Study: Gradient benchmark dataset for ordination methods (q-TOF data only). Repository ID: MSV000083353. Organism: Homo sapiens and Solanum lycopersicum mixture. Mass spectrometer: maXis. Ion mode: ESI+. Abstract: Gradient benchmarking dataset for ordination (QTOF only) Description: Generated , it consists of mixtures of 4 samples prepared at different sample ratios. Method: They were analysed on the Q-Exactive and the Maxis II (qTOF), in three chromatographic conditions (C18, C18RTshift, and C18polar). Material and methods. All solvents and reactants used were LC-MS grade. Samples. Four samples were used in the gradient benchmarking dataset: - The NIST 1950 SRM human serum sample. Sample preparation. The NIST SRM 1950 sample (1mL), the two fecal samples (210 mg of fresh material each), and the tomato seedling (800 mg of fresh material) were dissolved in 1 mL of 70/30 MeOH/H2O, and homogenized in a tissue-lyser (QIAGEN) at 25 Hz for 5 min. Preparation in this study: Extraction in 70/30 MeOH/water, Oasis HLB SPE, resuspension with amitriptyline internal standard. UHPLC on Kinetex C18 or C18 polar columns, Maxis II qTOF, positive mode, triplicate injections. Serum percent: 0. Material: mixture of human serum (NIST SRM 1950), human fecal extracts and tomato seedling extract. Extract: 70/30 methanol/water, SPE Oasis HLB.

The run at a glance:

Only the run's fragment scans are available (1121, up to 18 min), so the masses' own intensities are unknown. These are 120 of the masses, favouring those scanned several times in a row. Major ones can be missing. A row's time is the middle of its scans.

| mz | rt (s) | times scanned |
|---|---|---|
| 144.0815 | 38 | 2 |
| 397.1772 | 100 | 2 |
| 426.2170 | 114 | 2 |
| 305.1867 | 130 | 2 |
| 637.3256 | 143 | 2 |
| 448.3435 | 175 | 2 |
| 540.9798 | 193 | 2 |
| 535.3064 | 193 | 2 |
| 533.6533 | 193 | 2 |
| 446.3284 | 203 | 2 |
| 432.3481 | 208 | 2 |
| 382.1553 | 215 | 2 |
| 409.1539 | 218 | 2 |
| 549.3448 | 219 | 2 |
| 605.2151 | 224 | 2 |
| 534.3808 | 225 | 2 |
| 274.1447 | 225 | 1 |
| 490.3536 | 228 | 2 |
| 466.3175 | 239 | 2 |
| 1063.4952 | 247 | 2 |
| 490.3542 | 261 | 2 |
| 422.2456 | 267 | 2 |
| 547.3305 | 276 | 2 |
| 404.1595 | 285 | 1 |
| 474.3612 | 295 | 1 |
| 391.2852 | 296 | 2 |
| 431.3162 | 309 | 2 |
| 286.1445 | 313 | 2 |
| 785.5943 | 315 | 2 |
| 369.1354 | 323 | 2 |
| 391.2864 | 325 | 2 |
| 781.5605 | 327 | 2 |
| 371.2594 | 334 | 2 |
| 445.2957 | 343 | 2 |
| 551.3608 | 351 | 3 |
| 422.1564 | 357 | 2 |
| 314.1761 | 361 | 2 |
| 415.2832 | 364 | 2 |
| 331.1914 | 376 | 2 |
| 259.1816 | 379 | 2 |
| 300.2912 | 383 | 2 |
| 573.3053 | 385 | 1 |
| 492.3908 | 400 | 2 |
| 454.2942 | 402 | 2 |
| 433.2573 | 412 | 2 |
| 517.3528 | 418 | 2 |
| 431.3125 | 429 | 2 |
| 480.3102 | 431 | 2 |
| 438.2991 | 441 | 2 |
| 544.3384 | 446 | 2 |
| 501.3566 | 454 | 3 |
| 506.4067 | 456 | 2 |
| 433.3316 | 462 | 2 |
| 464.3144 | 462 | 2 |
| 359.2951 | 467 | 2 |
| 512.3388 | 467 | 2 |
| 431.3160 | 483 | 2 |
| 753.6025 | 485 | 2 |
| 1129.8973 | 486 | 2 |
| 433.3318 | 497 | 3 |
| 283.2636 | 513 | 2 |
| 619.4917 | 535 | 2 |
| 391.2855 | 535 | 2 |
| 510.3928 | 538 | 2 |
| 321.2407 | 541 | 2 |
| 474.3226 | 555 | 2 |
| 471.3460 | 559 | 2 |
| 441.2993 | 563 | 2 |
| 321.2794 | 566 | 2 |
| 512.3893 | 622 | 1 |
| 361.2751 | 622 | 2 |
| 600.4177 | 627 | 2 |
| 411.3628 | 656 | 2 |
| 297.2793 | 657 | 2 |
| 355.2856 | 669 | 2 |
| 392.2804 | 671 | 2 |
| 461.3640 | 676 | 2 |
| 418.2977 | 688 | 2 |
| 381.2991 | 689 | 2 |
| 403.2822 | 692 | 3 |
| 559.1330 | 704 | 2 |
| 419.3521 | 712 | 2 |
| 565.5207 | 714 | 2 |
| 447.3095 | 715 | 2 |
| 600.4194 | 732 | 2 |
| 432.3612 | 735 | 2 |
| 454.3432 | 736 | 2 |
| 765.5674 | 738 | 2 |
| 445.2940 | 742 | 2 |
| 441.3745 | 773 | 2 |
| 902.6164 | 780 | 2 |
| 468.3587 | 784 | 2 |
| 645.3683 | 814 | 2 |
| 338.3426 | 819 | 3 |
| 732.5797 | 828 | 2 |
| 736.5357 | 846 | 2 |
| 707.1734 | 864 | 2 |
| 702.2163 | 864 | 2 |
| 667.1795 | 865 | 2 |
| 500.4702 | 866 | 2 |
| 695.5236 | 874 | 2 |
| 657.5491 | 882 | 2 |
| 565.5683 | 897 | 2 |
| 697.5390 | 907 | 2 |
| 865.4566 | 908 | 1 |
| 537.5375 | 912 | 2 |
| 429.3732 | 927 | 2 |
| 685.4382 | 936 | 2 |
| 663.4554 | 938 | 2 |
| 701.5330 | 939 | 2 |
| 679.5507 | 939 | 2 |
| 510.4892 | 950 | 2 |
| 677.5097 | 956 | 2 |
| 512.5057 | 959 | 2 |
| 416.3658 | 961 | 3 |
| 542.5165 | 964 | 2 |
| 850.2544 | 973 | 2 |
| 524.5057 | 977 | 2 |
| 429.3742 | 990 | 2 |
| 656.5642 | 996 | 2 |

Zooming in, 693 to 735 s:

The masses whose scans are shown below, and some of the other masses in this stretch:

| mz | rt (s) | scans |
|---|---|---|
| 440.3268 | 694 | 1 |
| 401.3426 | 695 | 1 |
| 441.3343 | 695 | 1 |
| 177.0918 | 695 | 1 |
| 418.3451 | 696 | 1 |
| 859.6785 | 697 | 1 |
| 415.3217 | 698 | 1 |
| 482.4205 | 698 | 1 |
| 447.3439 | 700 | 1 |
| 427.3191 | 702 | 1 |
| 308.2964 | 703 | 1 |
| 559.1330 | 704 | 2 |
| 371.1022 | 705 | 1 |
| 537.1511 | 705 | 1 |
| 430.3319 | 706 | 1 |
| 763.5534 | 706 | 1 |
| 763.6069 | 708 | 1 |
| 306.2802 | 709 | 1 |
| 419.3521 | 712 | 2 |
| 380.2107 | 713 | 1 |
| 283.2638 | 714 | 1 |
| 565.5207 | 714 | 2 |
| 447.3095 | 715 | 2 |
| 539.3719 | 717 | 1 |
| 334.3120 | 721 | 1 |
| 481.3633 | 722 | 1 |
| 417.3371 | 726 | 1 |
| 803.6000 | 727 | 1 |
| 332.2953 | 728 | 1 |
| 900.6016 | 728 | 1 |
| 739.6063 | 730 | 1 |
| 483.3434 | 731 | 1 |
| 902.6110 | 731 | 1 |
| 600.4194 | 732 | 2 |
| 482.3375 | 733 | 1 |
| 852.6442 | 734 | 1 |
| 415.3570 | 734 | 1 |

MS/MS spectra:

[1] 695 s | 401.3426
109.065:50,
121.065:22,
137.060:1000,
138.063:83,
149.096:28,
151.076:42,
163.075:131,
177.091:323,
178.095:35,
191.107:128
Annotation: Ion formula C27H45O2+; adduct and structure open. Class: Prenol lipids.
Assigned peaks:
- 109.065 C7H9O+
- 137.060 C8H9O2+
- 151.076 C9H11O2+
- 163.075 C10H11O2+
- 177.091 C11H13O2+
- 191.107 C12H15O2+

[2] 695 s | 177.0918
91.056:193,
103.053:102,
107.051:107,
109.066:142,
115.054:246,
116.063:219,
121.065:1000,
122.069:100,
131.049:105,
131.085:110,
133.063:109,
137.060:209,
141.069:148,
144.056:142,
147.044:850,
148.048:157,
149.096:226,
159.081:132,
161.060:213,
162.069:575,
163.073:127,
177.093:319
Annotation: Likely formula C11H12O2 ([M+H]+, ion C11H13O2+).
Assigned peaks:
- 109.066 C7H9O+ (C4H4O lost)
- 115.054 C9H7+ (C2H6O2 lost)
- 116.063 C9H8+•
- 121.065 C8H9O+ (C3H4O lost)
- 131.049 C9H7O+ (C2H6O lost)
- 131.085 C10H11+ (CH2O2 lost)
- 137.060 C8H9O2+ (C3H4 lost)
- 147.044 C9H7O2+ (C2H6 lost)
- 149.096 C10H13O+ (CO lost)
- 159.081 C11H11O+ (H2O lost)
- 161.060 C10H9O2+ (CH4 lost)
- 177.093 C11H13O2+ (precursor)

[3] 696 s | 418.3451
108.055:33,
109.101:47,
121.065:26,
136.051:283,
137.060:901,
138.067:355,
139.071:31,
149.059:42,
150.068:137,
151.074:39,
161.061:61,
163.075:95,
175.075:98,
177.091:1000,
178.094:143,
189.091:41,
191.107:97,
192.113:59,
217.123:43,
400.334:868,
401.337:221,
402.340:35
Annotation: Precursor loses H2O to 400.334. Formula candidates: C25H44N3O2+, score 0.74. Top candidate: [M+H]+ of C25H43N3O2. Under C25H44N3O2+: assigned ions: 400.334 C25H42N3O+, 217.123 C14H17O2+, 192.113 C10H14N3O+, 191.107 C12H15O2+, 189.091 C12H13O2+, 177.091 C11H13O2+, 175.075 C11H11O2+, 163.075 C10H11O2+, 161.061 C10H9O2+, 149.059 C9H9O2+, 138.067 C6H8N3O+, 137.060 C8H9O2+, 136.051 C6H6N3O+, 109.101 C8H13+.

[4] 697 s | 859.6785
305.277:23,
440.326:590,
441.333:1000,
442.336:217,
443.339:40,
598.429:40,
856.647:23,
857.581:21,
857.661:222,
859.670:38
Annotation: Tentative composition C54H92NaO6+.
Assigned peaks:
- 440.326 C27H45NaO3+•
- 441.333 C27H46NaO3+
- 859.670 C54H92NaO6+ (precursor)

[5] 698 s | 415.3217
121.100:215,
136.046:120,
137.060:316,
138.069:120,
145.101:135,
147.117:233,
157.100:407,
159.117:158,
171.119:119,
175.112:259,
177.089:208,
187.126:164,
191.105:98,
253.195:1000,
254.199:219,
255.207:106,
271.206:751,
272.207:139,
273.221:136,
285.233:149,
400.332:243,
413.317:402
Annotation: Likely diosgenin, CC1CCC2(OC1)OC1CC3C4CC=C5CC(O)CCC5(C)C4CCC3(C)C1C2C or a close isomer (C27H42O3, [M+H]+).
Assigned peaks:
- 137.060 C8H9O2+
- 145.101 C11H13+
- 147.117 C11H15+
- 159.117 C12H15+
- 175.112 C12H15O+
- 253.195 C19H25+
- 271.206 C19H27O+
- 273.221 C19H29O+
Chance of each structure for C27H42O3 [M+H]+:
- diosgenin, CC1CCC2(OC1)OC1CC3C4CC=C5CC(O)CCC5(C)C4CCC3(C)C1C2C (24%)
- Pseudodiosgenin, CC1=C(CCC(C)CO)OC2CC3C4CC=C5CC(O)CCC5(C)C4CCC3(C)C12 (15%)
- CC1CCC2(OC1)OC1CC3C4CC(O)C5CC=CCC5(C)C4CCC3(C)C1C2C (8%)
- CC1CCC2(OC1)OC1CC3C4CC=C5CC(O)CCC5(C)C4CCC3C1(C)C2C (5%)
- none of these (48%)

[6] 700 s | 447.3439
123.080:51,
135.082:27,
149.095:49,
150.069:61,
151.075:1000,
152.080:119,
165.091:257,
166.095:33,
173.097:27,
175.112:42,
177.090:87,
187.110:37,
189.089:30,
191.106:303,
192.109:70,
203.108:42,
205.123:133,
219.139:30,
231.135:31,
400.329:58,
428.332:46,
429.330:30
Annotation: Formula candidates: C23H47N2O6+, score 0.74. Top candidate: [M+H]+ of C23H46N2O6. Under C23H47N2O6+: fragments: 205.123 C13H17O2+, 203.108 C13H15O2+, 191.106 C12H15O2+, 177.090 C11H13O2+, 175.112 C12H15O+, 165.091 C10H13O2+, 151.075 C9H11O2+, 123.080 C8H11O+.

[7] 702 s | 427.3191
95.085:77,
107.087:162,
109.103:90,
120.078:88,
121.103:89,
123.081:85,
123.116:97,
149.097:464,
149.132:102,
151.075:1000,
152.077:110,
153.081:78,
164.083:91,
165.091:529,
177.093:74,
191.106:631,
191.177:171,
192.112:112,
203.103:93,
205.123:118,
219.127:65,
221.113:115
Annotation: Tentative composition C28H43O3+. A better scan would help confirm this.
Assigned peaks:
- 95.085 C7H11+
- 123.081 C8H11O+
- 123.116 C9H15+
- 149.097 C10H13O+
- 151.075 C9H11O2+
- 165.091 C10H13O2+
- 191.106 C12H15O2+
- 205.123 C13H17O2+
Chance of each structure for C28H42O3 [M+H]+:
- 13'-Hydroxy-gamma-tocotrienol, CC(=CCCC(C)=CCCC(C)=CCCC1(C)CCc2cc(O)c(C)c(C)c2O1)CO (12%)
- none of these (88%)

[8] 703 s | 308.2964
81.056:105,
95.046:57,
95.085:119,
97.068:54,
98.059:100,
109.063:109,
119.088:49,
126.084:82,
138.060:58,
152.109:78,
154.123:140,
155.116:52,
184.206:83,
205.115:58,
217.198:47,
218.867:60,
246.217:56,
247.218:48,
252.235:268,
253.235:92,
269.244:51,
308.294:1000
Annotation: Ion formula C20H38NO+; adduct and structure open. A better scan would help confirm this.

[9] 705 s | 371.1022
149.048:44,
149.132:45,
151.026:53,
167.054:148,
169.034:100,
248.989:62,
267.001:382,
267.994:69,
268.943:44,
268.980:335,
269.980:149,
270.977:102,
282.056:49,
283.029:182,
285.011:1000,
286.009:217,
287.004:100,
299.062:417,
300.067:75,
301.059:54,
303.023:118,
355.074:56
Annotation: Likely siloxane background ion.

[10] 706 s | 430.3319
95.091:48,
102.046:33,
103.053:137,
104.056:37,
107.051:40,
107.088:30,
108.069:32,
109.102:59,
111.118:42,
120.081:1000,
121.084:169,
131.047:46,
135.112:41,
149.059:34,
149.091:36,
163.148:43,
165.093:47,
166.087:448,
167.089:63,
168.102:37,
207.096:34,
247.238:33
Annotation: Ion formula C27H44NO3+; adduct and structure open. A better scan would help confirm this.
Assigned peaks:
- 103.053 C8H7+
- 109.102 C8H13+
- 120.081 C8H10N+
- 163.148 C12H19+
- 166.087 C9H12NO2+

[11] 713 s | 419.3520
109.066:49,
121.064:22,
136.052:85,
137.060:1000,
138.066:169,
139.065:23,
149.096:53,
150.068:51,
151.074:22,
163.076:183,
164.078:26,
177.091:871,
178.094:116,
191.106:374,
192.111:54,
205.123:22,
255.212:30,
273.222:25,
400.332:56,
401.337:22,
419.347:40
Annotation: Ion formula C27H47O3+; adduct and structure open.
Assigned peaks:
- 109.066 C7H9O+
- 137.060 C8H9O2+
- 149.096 C10H13O+
- 163.076 C10H11O2+
- 177.091 C11H13O2+
- 191.106 C12H15O2+

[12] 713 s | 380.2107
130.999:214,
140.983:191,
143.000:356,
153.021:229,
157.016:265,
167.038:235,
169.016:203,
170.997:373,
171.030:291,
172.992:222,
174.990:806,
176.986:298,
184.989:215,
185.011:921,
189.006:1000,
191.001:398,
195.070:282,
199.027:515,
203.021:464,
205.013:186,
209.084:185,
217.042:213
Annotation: Likely metal adduct ion.

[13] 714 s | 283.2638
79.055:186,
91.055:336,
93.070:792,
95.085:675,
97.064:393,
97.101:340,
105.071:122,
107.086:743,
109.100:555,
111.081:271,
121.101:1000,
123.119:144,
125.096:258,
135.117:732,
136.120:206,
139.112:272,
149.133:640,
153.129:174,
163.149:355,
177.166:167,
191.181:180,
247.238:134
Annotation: Likely formula C18H34O2 ([M+H]+, ion C18H35O2+). Class: Fatty Acyls.
Assigned peaks:
- 79.055 C6H7+
- 91.055 C7H7+
- 93.070 C7H9+
- 95.085 C7H11+
- 97.064 C6H9O+
- 97.101 C7H13+
- 107.086 C8H11+
- 109.100 C8H13+
- 111.081 C7H11O+
- 121.101 C9H13+
- 125.096 C8H13O+
- 135.117 C10H15+
- 139.112 C9H15O+
- 149.133 C11H17+
- 153.129 C10H17O+

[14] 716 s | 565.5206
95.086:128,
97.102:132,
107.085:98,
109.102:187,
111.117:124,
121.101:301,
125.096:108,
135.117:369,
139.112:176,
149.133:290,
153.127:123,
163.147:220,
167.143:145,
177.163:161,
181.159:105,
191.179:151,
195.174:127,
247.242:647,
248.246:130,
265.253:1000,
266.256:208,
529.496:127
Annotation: Elutes with scan 13, and the two masses fit one molecule, C18H34O2, as [M+H]+ there and [2M+H]+ here. The ion is then C36H69O4+.
Assigned peaks:
- 95.086 C7H11+
- 97.102 C7H13+
- 107.085 C8H11+
- 109.102 C8H13+
- 111.117 C8H15+
- 121.101 C9H13+
- 125.096 C8H13O+
- 135.117 C10H15+
- 139.112 C9H15O+
- 149.133 C11H17+
- 153.127 C10H17O+
- 167.143 C11H19O+
- 177.163 C13H21+
- 181.159 C12H21O+
- 191.179 C14H23+
- 195.174 C13H23O+
- 247.242 C18H31+
- 265.253 C18H33O+
- 529.496 C36H65O2+ (2 H2O lost)

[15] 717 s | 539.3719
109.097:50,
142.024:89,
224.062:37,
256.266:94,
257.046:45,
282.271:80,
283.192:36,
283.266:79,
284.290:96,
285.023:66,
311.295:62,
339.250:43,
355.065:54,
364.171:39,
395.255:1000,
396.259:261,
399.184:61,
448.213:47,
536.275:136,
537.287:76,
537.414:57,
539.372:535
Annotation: Likely formula C32H52O5 ([M+Na]+, ion C32H52NaO5+). A better scan would help confirm this.
Assigned peaks:
- 311.295 C20H39O2+
- 339.250 C18H36NaO4+
- 395.255 C24H36NaO3+
- 539.372 C32H52NaO5+ (precursor)
Chance of each structure for C32H52O5 [M+Na]+:
- CCCCCCCC(=O)OC1CCC2(C)C(CCC3C2CC(=O)C2(C)C(C(C)CCC(=O)O)CCC32)C1 (in silico) (11%)
- none of these (89%)

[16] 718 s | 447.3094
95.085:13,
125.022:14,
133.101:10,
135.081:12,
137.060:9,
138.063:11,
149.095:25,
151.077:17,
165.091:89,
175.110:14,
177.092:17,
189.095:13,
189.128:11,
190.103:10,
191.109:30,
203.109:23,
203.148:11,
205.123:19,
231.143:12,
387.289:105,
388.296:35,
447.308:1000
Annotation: Tentative composition C25H44NaO5+.
Assigned peaks:
- 95.085 C7H11+
- 125.022 C4H6NaO3+
- 133.101 C10H13+
- 135.081 C9H11O+
- 137.060 C8H9O2+
- 165.091 C10H13O2+
- 175.110 C10H16NaO+
- 189.128 C13H17O+
- 205.123 C13H17O2+
- 447.308 C25H44NaO5+ (precursor)

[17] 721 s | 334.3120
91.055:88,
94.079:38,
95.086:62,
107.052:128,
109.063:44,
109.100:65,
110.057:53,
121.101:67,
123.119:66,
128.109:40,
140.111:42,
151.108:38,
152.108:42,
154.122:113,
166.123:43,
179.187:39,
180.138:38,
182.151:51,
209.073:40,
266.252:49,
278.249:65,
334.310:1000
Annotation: Tentative composition C22H40NO+.

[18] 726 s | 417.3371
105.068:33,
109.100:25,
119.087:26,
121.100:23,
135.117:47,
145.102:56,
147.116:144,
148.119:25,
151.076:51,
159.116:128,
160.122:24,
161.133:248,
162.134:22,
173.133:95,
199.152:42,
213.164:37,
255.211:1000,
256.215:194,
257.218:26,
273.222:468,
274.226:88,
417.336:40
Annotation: C27H44O3, [M+H]+: Tigogenin or an isomer (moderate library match). CC1CCC2(OC1)OC1CC3C4CCC5CC(O)CCC5(C)C4CCC3(C)C1C2C.
Assigned peaks:
- 109.100 C8H13+
- 135.117 C10H15+
- 159.116 C12H15+
- 161.133 C12H17+
- 173.133 C13H17+
- 213.164 C16H21+
- 255.211 C19H27+
- 273.222 C19H29O+
- 417.336 C27H45O3+ (precursor)

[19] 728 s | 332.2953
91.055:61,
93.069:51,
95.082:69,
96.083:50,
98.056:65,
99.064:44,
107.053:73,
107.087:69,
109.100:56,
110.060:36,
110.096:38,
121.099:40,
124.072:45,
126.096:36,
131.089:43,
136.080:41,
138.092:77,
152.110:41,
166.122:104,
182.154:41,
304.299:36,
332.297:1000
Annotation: Tentative composition C22H38NO+.

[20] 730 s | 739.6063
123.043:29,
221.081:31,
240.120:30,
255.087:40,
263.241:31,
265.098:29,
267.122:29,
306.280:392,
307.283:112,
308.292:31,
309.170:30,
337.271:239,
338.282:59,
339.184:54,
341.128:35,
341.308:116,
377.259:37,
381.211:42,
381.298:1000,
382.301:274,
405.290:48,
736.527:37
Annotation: Tentative composition C42H84NaO8+.
Assigned peaks:
- 337.271 C19H38NaO3+
- 381.298 C21H42NaO4+

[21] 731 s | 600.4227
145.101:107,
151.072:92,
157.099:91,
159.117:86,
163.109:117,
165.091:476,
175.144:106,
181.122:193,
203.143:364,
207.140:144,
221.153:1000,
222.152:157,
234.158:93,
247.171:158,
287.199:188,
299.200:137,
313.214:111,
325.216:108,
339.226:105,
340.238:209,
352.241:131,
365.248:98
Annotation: Fragments with one fitting formula: 159.117 C12H15+, 145.101 C11H13+.

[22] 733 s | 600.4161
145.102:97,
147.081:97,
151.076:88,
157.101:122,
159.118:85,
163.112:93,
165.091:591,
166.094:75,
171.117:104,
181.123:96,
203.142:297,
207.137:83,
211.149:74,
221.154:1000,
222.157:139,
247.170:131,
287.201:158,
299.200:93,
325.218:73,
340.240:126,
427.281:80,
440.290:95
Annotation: Fragments with one fitting formula: 171.117 C13H15+, 159.118 C12H15+, 157.101 C12H13+, 145.102 C11H13+.

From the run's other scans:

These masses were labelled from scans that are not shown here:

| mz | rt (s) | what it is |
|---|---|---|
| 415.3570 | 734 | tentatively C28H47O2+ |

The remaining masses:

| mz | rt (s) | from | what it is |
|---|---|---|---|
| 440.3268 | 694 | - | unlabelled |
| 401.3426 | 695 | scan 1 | C27H45O2+ |
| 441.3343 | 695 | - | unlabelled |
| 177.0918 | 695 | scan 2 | probably C11H12O2 [M+H]+ |
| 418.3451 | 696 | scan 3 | unlabelled |
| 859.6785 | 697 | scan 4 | tentatively C54H92NaO6+ |
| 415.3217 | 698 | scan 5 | likely diosgenin or an isomer, C27H42O3 [M+H]+ |
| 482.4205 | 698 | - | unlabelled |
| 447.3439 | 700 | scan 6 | unlabelled |
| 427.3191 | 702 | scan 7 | tentatively C28H43O3+ |
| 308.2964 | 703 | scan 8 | probably C20H38NO+ |
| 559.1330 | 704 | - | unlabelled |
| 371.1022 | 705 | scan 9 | probably a siloxane background ion |
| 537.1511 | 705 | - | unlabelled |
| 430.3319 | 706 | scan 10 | probably C27H44NO3+ |
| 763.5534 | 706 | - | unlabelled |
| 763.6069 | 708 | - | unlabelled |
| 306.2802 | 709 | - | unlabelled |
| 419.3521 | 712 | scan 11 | C27H47O3+ |
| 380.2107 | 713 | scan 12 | probably a metal adduct ion |
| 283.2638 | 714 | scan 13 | probably C18H34O2 [M+H]+ |
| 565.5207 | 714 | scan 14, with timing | probably [2M+H]+ of the molecule that gives 283.2638 (C18H34O2) |
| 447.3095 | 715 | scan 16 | tentatively C25H44NaO5+ |
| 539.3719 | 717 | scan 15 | probably C32H52O5 [M+Na]+ |
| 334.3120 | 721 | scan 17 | tentatively C22H40NO+ |
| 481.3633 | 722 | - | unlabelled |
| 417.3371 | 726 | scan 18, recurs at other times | tentatively Tigogenin or an isomer, C27H44O3 [M+H]+ (perhaps background, or a peak's tail) |
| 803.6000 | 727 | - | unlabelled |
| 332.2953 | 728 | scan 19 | tentatively C22H38NO+ |
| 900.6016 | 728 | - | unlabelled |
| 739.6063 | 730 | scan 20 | tentatively C42H84NaO8+ |
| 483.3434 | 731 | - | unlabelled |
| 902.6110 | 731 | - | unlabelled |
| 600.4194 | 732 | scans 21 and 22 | unlabelled |
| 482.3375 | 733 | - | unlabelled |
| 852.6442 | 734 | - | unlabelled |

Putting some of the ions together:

- At 714 s, 2 masses probably come from one molecule, C18H34O2: 283.2638 [M+H]+ and 565.5207 [2M+H]+.